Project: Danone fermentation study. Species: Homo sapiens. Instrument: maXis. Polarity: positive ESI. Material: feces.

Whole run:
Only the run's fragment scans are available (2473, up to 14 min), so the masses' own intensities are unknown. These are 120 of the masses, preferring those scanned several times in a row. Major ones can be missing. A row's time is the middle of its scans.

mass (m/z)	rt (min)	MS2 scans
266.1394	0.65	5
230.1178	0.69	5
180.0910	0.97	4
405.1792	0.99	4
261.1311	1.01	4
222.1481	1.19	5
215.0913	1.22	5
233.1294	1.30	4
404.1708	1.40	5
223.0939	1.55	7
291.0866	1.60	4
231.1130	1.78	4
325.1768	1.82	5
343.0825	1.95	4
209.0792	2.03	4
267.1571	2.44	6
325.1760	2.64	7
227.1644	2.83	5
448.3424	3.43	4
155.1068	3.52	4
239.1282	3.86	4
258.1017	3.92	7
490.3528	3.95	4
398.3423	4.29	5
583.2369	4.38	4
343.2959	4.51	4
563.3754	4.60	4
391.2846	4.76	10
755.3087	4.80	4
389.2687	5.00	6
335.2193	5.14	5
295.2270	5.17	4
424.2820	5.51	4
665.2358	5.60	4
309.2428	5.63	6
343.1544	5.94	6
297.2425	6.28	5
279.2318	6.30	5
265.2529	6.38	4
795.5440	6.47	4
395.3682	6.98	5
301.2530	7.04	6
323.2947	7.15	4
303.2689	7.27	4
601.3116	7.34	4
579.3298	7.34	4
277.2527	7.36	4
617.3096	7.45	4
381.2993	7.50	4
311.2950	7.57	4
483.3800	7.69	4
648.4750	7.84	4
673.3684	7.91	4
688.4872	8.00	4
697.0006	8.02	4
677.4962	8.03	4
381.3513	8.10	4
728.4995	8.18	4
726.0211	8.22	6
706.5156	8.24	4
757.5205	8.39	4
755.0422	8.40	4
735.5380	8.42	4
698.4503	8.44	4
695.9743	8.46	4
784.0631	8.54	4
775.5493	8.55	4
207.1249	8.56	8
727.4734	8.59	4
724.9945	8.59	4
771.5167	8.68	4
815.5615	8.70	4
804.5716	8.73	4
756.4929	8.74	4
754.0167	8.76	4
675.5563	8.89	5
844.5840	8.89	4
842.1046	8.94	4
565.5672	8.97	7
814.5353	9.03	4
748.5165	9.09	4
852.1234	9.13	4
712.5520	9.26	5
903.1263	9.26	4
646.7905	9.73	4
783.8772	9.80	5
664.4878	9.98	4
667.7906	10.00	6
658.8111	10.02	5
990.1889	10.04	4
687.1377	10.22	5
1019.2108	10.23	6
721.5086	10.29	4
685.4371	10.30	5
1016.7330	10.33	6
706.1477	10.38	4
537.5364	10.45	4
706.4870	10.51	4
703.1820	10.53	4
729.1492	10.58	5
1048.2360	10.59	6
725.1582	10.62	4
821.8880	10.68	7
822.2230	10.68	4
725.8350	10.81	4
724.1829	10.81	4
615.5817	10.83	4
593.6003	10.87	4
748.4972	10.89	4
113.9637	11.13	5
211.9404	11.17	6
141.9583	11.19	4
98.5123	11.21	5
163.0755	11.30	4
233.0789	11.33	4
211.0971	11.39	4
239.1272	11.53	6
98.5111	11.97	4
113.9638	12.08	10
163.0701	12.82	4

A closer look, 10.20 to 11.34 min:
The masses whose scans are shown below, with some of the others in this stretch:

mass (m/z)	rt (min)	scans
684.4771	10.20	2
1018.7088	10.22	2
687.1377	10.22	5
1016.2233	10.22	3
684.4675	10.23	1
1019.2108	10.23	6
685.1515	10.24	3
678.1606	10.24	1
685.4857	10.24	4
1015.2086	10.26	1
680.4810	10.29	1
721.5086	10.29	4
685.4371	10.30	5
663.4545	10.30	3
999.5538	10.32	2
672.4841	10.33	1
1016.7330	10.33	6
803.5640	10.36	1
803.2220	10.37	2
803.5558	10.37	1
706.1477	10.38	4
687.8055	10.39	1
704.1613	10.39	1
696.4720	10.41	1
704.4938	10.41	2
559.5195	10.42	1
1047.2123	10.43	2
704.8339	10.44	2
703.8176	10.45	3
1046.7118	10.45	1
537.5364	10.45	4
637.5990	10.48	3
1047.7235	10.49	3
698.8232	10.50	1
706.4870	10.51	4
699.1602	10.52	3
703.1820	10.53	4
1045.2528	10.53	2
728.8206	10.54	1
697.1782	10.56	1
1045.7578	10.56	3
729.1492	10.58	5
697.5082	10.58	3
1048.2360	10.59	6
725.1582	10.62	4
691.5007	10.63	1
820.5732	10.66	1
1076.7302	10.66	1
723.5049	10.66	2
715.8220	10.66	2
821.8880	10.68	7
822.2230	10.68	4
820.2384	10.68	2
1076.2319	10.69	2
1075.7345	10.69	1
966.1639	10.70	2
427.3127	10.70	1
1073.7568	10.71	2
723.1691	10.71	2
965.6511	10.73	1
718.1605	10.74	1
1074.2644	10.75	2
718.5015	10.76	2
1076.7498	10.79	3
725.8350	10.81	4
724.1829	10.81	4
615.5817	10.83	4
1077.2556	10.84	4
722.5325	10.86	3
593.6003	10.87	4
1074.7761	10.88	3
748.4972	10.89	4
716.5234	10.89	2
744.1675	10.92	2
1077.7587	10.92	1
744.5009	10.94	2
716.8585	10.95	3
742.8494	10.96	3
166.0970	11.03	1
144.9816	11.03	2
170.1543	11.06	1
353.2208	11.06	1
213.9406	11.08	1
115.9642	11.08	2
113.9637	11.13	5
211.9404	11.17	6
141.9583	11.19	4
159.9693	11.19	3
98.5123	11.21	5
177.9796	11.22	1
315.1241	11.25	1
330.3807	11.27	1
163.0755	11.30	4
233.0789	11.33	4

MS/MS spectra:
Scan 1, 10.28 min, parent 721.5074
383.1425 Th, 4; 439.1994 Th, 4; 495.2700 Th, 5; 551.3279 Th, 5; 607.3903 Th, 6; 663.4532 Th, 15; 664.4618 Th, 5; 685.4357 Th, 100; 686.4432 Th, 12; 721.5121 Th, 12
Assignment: Best ion formula, uncertain: C44H70N2O4P+. This ion alone may not settle the call. Much of the strong signal is not assigned to this ion.

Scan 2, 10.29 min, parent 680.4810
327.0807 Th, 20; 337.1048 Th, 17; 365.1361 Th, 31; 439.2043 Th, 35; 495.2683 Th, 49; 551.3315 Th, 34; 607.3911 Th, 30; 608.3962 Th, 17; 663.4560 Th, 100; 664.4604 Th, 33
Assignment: Likely Tris(2,4-di-tert-butylphenyl)phosphate, CC(C)(C)c1ccc(OP(=O)(Oc2ccc(C(C)(C)C)cc2C(C)(C)C)Oc2ccc(C(C)(C)C)cc2C(C)(C)C)c(C(C)(C)C)c1 (C42H63O4P, [M+NH4]+).

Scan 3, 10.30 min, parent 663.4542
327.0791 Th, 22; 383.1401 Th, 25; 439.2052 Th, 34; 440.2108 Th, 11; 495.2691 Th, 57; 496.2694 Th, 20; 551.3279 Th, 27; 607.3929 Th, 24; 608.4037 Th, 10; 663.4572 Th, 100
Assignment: Comes out with scan 2, and the two masses fit one molecule, C42H63O4P, as [M+NH4]+ there and [M+H]+ here. Likely Tris(2,4-di-tert-butylphenyl)phosphate, CC(C)(C)c1ccc(OP(=O)(Oc2ccc(C(C)(C)C)cc2C(C)(C)C)Oc2ccc(C(C)(C)C)cc2C(C)(C)C)c(C(C)(C)C)c1 (C42H63O4P, [M+H]+).

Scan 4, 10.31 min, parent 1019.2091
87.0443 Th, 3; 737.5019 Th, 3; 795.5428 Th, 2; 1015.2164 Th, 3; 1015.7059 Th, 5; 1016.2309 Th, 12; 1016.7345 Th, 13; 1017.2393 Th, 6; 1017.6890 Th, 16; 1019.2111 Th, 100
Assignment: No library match. Formula: undetermined. Small ions: 87.0443 C4H7O2+.

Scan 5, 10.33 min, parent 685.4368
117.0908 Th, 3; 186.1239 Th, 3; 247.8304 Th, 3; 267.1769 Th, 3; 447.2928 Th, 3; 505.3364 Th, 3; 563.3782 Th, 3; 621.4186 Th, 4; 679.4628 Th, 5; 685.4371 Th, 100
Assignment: Comes out with scan 2, and the two masses fit one molecule, C42H63O4P, as [M+NH4]+ there and [M+Na]+ here. The ion is then C42H63NaO4P+.

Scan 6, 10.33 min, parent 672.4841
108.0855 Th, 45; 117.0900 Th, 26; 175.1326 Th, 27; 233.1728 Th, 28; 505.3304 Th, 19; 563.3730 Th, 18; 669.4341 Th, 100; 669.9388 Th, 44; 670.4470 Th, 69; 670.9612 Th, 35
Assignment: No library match. Formula: undetermined.

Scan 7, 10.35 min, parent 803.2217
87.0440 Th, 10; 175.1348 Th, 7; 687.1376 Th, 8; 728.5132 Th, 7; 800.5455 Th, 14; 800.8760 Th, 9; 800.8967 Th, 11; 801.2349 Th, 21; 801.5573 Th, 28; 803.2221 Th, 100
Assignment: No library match. Formula: undetermined. Small ions: 87.0440 C4H7O2+.

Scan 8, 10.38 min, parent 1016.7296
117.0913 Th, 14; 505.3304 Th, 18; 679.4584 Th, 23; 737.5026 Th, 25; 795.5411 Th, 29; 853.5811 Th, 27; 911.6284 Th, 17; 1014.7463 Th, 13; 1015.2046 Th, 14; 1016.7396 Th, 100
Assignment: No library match. Formula: undetermined. Small ions: 117.0913 C6H13O2+.

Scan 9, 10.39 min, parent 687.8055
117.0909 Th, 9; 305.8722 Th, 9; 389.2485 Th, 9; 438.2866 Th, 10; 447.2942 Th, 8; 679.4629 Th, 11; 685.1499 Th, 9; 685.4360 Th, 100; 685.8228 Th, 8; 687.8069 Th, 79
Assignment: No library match. Formula: undetermined. Small ions: 117.0909 C6H13O2+.

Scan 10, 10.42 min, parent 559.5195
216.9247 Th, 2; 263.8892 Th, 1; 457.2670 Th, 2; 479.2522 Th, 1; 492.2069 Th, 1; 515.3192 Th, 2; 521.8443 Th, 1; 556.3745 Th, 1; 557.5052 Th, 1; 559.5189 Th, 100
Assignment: Best ion formula, uncertain: C34H68N2NaO2+. This ion alone may not settle the call.

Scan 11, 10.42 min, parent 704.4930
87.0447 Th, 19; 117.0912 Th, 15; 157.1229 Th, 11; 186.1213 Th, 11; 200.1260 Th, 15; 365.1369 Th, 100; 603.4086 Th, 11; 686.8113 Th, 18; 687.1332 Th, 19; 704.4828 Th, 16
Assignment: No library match. Formula: undetermined. Small ions: 157.1229 C9H17O2+, 117.0912 C6H13O2+, 87.0447 C4H7O2+.

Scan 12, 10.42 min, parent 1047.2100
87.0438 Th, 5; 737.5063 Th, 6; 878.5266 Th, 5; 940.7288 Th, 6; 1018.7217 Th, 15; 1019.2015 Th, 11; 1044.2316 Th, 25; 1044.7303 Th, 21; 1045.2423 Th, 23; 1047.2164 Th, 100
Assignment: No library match. Formula: undetermined. Small ions: 87.0438 C4H7O2+.

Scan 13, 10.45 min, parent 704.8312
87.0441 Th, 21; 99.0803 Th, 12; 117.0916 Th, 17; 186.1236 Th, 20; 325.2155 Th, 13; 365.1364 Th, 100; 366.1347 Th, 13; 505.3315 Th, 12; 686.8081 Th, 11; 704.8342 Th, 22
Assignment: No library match. Formula: undetermined. Small ions: 117.0916 C6H13O2+, 99.0803 C6H11O+, 87.0441 C4H7O2+.

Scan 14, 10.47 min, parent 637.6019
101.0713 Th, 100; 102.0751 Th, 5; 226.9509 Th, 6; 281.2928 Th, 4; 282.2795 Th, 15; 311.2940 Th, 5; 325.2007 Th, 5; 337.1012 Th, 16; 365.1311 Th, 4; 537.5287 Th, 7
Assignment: Likely inorganic or metal-containing ion. This scan alone may not settle the call. Estimated probability 0.75.

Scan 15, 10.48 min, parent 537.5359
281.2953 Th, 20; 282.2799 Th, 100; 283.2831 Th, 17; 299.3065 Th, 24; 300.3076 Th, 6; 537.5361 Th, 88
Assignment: Tentatively N-[2-(hexadecanoylamino)ethyl]hexadecanamide, CCCCCCCCCCCCCCCC(=O)NCCNC(=O)CCCCCCCCCCCCCCC or a related isomer (C34H68N2O2, [M+H]+). Estimated probability 0.68. Class: Fatty Acyls.
Assigned peaks:
m/z 537.5361 C34H69N2O2+ (precursor)
m/z 299.3065 C18H39N2O+
m/z 282.2799 C18H36NO+
m/z 281.2953 C18H37N2+

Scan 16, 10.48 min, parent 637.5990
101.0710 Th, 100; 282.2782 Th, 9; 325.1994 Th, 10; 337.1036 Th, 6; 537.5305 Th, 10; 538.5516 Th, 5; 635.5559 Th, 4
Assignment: Likely inorganic or metal-containing ion. This scan alone may not settle the call. Estimated probability 0.78.

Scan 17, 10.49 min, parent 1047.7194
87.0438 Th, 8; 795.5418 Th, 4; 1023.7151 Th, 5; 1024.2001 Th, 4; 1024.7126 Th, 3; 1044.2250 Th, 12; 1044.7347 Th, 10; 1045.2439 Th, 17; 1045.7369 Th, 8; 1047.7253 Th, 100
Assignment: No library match. Formula: undetermined. Small ions: 87.0438 C4H7O2+.

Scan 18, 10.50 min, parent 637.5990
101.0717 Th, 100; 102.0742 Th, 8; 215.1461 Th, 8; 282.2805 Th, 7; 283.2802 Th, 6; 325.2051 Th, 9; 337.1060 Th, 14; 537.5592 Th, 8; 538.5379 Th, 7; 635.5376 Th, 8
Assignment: Likely inorganic or metal-containing ion. This scan alone may not settle the call. Estimated probability 0.78.

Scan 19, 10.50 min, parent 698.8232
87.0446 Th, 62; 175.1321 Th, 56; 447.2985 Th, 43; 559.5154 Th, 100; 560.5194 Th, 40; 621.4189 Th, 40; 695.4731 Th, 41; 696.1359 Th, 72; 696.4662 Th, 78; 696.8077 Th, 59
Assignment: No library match. Formula: undetermined. Small ions: 87.0446 C4H7O2+.

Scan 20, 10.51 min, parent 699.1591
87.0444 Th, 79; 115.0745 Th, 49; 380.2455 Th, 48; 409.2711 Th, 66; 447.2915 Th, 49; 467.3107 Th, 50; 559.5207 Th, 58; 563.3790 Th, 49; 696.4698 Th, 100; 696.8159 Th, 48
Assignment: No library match. Formula: undetermined. Small ions: 87.0444 C4H7O2+.

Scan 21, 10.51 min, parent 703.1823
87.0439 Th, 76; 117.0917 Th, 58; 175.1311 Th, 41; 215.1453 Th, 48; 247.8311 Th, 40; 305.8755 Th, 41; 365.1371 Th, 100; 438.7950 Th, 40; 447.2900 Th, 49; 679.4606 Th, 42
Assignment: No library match. Formula: undetermined. Small ions: 87.0439 C4H7O2+.

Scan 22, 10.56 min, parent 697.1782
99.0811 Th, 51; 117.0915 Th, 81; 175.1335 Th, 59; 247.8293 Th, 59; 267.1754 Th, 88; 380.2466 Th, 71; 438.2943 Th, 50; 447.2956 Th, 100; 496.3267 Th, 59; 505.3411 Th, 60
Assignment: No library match. Formula: undetermined. Small ions: 117.0915 C6H13O2+, 99.0811 C6H11O+.

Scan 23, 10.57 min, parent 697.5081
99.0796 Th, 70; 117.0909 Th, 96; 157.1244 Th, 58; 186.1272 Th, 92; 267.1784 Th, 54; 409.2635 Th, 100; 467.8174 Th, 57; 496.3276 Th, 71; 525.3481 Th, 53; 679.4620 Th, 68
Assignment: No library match. Formula: undetermined. Small ions: 117.0909 C6H13O2+.

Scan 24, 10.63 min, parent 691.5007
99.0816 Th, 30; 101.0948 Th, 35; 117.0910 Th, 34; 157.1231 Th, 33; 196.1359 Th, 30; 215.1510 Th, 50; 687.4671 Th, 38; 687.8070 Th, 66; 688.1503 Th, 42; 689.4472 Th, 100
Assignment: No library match. Formula: undetermined. Small ions: 117.0910 C6H13O2+.

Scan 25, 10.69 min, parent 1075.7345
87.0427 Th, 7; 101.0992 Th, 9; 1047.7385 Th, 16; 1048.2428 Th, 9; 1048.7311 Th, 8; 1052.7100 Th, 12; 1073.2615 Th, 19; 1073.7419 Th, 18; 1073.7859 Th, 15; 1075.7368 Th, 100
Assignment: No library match. Formula: undetermined. Neutral losses: CO to 1047.7385.

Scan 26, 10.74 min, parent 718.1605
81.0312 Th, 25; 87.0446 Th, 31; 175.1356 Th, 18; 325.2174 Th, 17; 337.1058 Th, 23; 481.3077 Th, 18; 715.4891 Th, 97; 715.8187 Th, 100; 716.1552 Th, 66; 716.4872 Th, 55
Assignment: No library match. Formula: undetermined. Small ions: 87.0446 C4H7O2+.

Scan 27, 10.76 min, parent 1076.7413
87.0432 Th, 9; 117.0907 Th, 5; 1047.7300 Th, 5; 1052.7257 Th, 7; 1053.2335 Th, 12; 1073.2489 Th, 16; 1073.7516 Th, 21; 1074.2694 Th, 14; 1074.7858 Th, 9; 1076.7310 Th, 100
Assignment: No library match. Formula: undetermined. Small ions: 117.0907 C6H13O2+.

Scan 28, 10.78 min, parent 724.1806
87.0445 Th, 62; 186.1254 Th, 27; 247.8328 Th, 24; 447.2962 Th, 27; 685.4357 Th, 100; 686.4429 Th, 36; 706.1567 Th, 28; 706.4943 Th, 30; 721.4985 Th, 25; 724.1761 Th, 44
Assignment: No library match. Formula: undetermined. Small ions: 87.0445 C4H7O2+.

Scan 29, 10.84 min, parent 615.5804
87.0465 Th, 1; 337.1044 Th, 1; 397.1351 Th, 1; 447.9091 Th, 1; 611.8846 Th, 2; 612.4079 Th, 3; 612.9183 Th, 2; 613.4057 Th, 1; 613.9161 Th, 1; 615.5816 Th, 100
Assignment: Best ion formula, uncertain: C38H76N2NaO2+. This ion alone may not settle the call.

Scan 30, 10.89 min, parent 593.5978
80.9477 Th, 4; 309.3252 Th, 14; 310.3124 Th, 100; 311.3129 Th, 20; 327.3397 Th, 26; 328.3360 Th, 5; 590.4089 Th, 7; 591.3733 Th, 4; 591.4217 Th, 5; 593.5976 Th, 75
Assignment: Best ion formula, uncertain: C38H77N2O2+. This scan alone may not settle the call.

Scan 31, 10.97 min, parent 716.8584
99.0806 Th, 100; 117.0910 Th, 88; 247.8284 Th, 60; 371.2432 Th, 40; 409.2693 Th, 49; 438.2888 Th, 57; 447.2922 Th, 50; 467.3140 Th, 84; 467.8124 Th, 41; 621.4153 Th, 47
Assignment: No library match. Formula: undetermined. Small ions: 117.0910 C6H13O2+, 99.0806 C6H11O+.

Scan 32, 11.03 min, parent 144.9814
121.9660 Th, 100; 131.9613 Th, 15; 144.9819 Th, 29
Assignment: Likely inorganic or metal-containing ion. Estimated probability 0.80.

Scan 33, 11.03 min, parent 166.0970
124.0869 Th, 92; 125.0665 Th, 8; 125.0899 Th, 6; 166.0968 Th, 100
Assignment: Ion C8H12N3O+, likely [M+H]+ of C8H11N3O; structure open. Estimated probability 0.85. Class: Organonitrogen compounds. This scan alone may not settle the call.
Assigned peaks:
m/z 166.0968 C8H12N3O+ (precursor)
m/z 124.0869 C6H10N3+ (loss of C2H2O)

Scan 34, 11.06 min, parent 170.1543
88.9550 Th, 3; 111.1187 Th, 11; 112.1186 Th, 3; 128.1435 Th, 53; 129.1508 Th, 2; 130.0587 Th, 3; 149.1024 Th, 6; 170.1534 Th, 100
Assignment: Ion C10H20NO+, likely [M+H]+ of C10H19NO; structure open. This scan alone may not settle the call. Estimated probability 0.84.
Assigned peaks:
m/z 170.1534 C10H20NO+ (precursor)
m/z 128.1435 C8H18N+ (loss of C2H2O)

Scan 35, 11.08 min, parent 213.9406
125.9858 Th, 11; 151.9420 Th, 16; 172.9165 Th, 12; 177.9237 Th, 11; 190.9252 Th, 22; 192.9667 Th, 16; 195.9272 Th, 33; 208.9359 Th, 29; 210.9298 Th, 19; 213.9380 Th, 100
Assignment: Likely inorganic or metal-containing ion. Estimated probability 0.65.

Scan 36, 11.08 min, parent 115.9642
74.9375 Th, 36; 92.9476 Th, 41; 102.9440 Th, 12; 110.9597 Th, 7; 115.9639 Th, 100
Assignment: Likely inorganic or metal-containing ion. Estimated probability 0.80.

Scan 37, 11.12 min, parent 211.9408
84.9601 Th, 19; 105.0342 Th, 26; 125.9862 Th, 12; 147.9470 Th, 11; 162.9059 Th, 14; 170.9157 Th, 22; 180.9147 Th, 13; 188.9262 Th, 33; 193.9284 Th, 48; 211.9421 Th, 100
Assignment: Likely inorganic or metal-containing ion. Estimated probability 0.65.

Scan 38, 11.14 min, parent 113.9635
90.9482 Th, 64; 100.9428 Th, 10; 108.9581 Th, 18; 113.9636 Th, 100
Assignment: Likely inorganic or metal-containing ion. Estimated probability 0.80.

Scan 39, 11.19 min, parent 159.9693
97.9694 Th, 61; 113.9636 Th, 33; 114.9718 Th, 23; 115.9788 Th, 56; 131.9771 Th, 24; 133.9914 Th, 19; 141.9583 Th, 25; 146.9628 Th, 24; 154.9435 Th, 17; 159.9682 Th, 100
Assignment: Likely inorganic or metal-containing ion. Estimated probability 0.80.

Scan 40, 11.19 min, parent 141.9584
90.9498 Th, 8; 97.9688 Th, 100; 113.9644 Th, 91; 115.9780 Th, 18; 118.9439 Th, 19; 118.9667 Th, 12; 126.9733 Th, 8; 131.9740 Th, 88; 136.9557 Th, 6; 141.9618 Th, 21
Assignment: Likely inorganic or metal-containing ion. Estimated probability 0.80.

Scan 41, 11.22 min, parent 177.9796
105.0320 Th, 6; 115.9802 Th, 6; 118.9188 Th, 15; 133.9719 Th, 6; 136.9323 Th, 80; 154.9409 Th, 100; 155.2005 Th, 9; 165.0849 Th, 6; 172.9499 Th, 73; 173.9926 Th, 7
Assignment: Likely inorganic or metal-containing ion. Estimated probability 0.80.

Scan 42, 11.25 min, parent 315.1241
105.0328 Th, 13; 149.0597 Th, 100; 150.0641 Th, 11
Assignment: Likely Diethylene glycol dibenzoate, O=C(OCCOCCOC(=O)c1ccccc1)c1ccccc1 (C18H18O5, [M+H]+). This scan alone may not settle the call. Estimated probability 0.79.
Assigned peaks:
m/z 149.0597 C9H9O2+ (piece *CCOC(=O)c1ccccc1)
m/z 105.0328 C7H5O+ benzoyl
Candidates for C18H18O5 [M+H]+, with the chance of each:
Diethylene glycol dibenzoate, O=C(OCCOCCOC(=O)c1ccccc1)c1ccccc1, p=0.79
none of these, p=0.21

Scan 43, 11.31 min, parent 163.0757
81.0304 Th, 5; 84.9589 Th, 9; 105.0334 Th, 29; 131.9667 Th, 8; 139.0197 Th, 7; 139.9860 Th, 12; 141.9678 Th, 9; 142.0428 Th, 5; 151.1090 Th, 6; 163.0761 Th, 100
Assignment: Ion formula C10H11O2+; adduct and structure open. This scan alone may not settle the call.

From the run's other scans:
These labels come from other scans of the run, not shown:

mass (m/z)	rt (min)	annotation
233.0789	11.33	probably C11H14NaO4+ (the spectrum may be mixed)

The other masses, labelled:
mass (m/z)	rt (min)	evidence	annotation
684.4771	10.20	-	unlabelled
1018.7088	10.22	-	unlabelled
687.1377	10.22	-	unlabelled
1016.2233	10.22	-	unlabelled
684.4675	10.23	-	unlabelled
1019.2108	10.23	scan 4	unlabelled
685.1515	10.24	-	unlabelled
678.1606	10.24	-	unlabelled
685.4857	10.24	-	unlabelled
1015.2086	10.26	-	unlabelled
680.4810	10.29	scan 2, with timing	probably [M+NH4]+ of the molecule that gives 663.4545 (likely Tris(2,4-di-tert-butylphenyl)phosphate), usually a lab contaminant
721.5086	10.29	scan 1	tentatively C44H70N2O4P+ (the spectrum may be mixed)
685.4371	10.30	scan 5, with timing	probably [M+Na]+ of the molecule that gives 663.4545 (likely Tris(2,4-di-tert-butylphenyl)phosphate), usually a lab contaminant
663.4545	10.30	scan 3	likely Tris(2,4-di-tert-butylphenyl)phosphate, C42H63O4P [M+H]+, usually a lab contaminant
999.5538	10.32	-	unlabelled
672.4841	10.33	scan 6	unlabelled
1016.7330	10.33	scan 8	unlabelled
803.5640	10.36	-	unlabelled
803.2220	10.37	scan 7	unlabelled
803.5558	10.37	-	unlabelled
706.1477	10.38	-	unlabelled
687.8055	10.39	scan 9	unlabelled
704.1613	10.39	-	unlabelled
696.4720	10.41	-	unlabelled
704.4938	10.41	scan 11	unlabelled
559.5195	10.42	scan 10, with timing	probably [M+Na]+ of the molecule that gives 537.5364 (tentatively N-[2-(hexadecanoylamino)ethyl]hexadecanamide or an isomer), usually a lab contaminant
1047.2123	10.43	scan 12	unlabelled
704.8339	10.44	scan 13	unlabelled
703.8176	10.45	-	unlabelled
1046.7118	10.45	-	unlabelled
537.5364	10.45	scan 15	tentatively N-[2-(hexadecanoylamino)ethyl]hexadecanamide or an isomer, C34H68N2O2 [M+H]+, usually a lab contaminant
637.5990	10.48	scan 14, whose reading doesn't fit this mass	unlabelled
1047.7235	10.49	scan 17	unlabelled
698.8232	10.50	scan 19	unlabelled
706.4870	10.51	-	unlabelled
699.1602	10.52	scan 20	unlabelled
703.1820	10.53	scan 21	unlabelled
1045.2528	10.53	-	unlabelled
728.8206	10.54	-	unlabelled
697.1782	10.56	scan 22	unlabelled
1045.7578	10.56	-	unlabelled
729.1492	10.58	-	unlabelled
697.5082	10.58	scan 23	unlabelled
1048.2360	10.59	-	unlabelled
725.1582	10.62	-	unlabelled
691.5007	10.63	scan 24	unlabelled
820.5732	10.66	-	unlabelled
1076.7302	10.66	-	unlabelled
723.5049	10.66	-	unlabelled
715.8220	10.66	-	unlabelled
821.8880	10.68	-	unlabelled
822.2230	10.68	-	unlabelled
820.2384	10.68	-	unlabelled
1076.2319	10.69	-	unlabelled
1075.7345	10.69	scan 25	unlabelled
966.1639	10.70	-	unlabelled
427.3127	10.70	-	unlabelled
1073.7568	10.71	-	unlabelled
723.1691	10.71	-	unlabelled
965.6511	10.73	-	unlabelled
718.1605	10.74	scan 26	unlabelled
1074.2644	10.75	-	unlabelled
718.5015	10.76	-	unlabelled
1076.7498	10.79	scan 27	unlabelled
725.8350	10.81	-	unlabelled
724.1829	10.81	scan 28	unlabelled
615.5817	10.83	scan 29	tentatively C38H76N2NaO2+
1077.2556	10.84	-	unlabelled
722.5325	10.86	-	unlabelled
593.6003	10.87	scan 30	tentatively C38H77N2O2+
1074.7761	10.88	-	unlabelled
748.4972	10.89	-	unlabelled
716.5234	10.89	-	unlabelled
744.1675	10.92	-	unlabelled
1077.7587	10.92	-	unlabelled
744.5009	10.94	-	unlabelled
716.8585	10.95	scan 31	unlabelled
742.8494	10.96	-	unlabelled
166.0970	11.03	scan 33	probably C8H11N3O [M+H]+
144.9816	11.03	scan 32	probably an inorganic or metal-containing ion
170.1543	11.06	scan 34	probably C10H19NO [M+H]+
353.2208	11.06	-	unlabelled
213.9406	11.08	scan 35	probably an inorganic or metal-containing ion
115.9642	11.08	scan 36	probably an inorganic or metal-containing ion
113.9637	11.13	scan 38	probably an inorganic or metal-containing ion
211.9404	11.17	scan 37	probably an inorganic or metal-containing ion
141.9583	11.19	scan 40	probably an inorganic or metal-containing ion
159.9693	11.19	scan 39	probably an inorganic or metal-containing ion
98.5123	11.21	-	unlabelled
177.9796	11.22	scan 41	probably an inorganic or metal-containing ion
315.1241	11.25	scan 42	likely Diethylene glycol dibenzoate, C18H18O5 [M+H]+, usually a lab contaminant
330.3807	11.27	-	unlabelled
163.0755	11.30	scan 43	probably C10H11O2+

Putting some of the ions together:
- At 10.30 min, 3 masses probably come from one molecule, likely Tris(2,4-di-tert-butylphenyl)phosphate (C42H63O4P), usually a lab contaminant: 663.4545 [M+H]+, 685.4371 [M+Na]+ and 680.4810 [M+NH4]+.
- At 10.45 min, 2 masses probably come from one molecule, tentatively N-[2-(hexadecanoylamino)ethyl]hexadecanamide or an isomer (C34H68N2O2), usually a lab contaminant: 537.5364 [M+H]+ and 559.5195 [M+Na]+.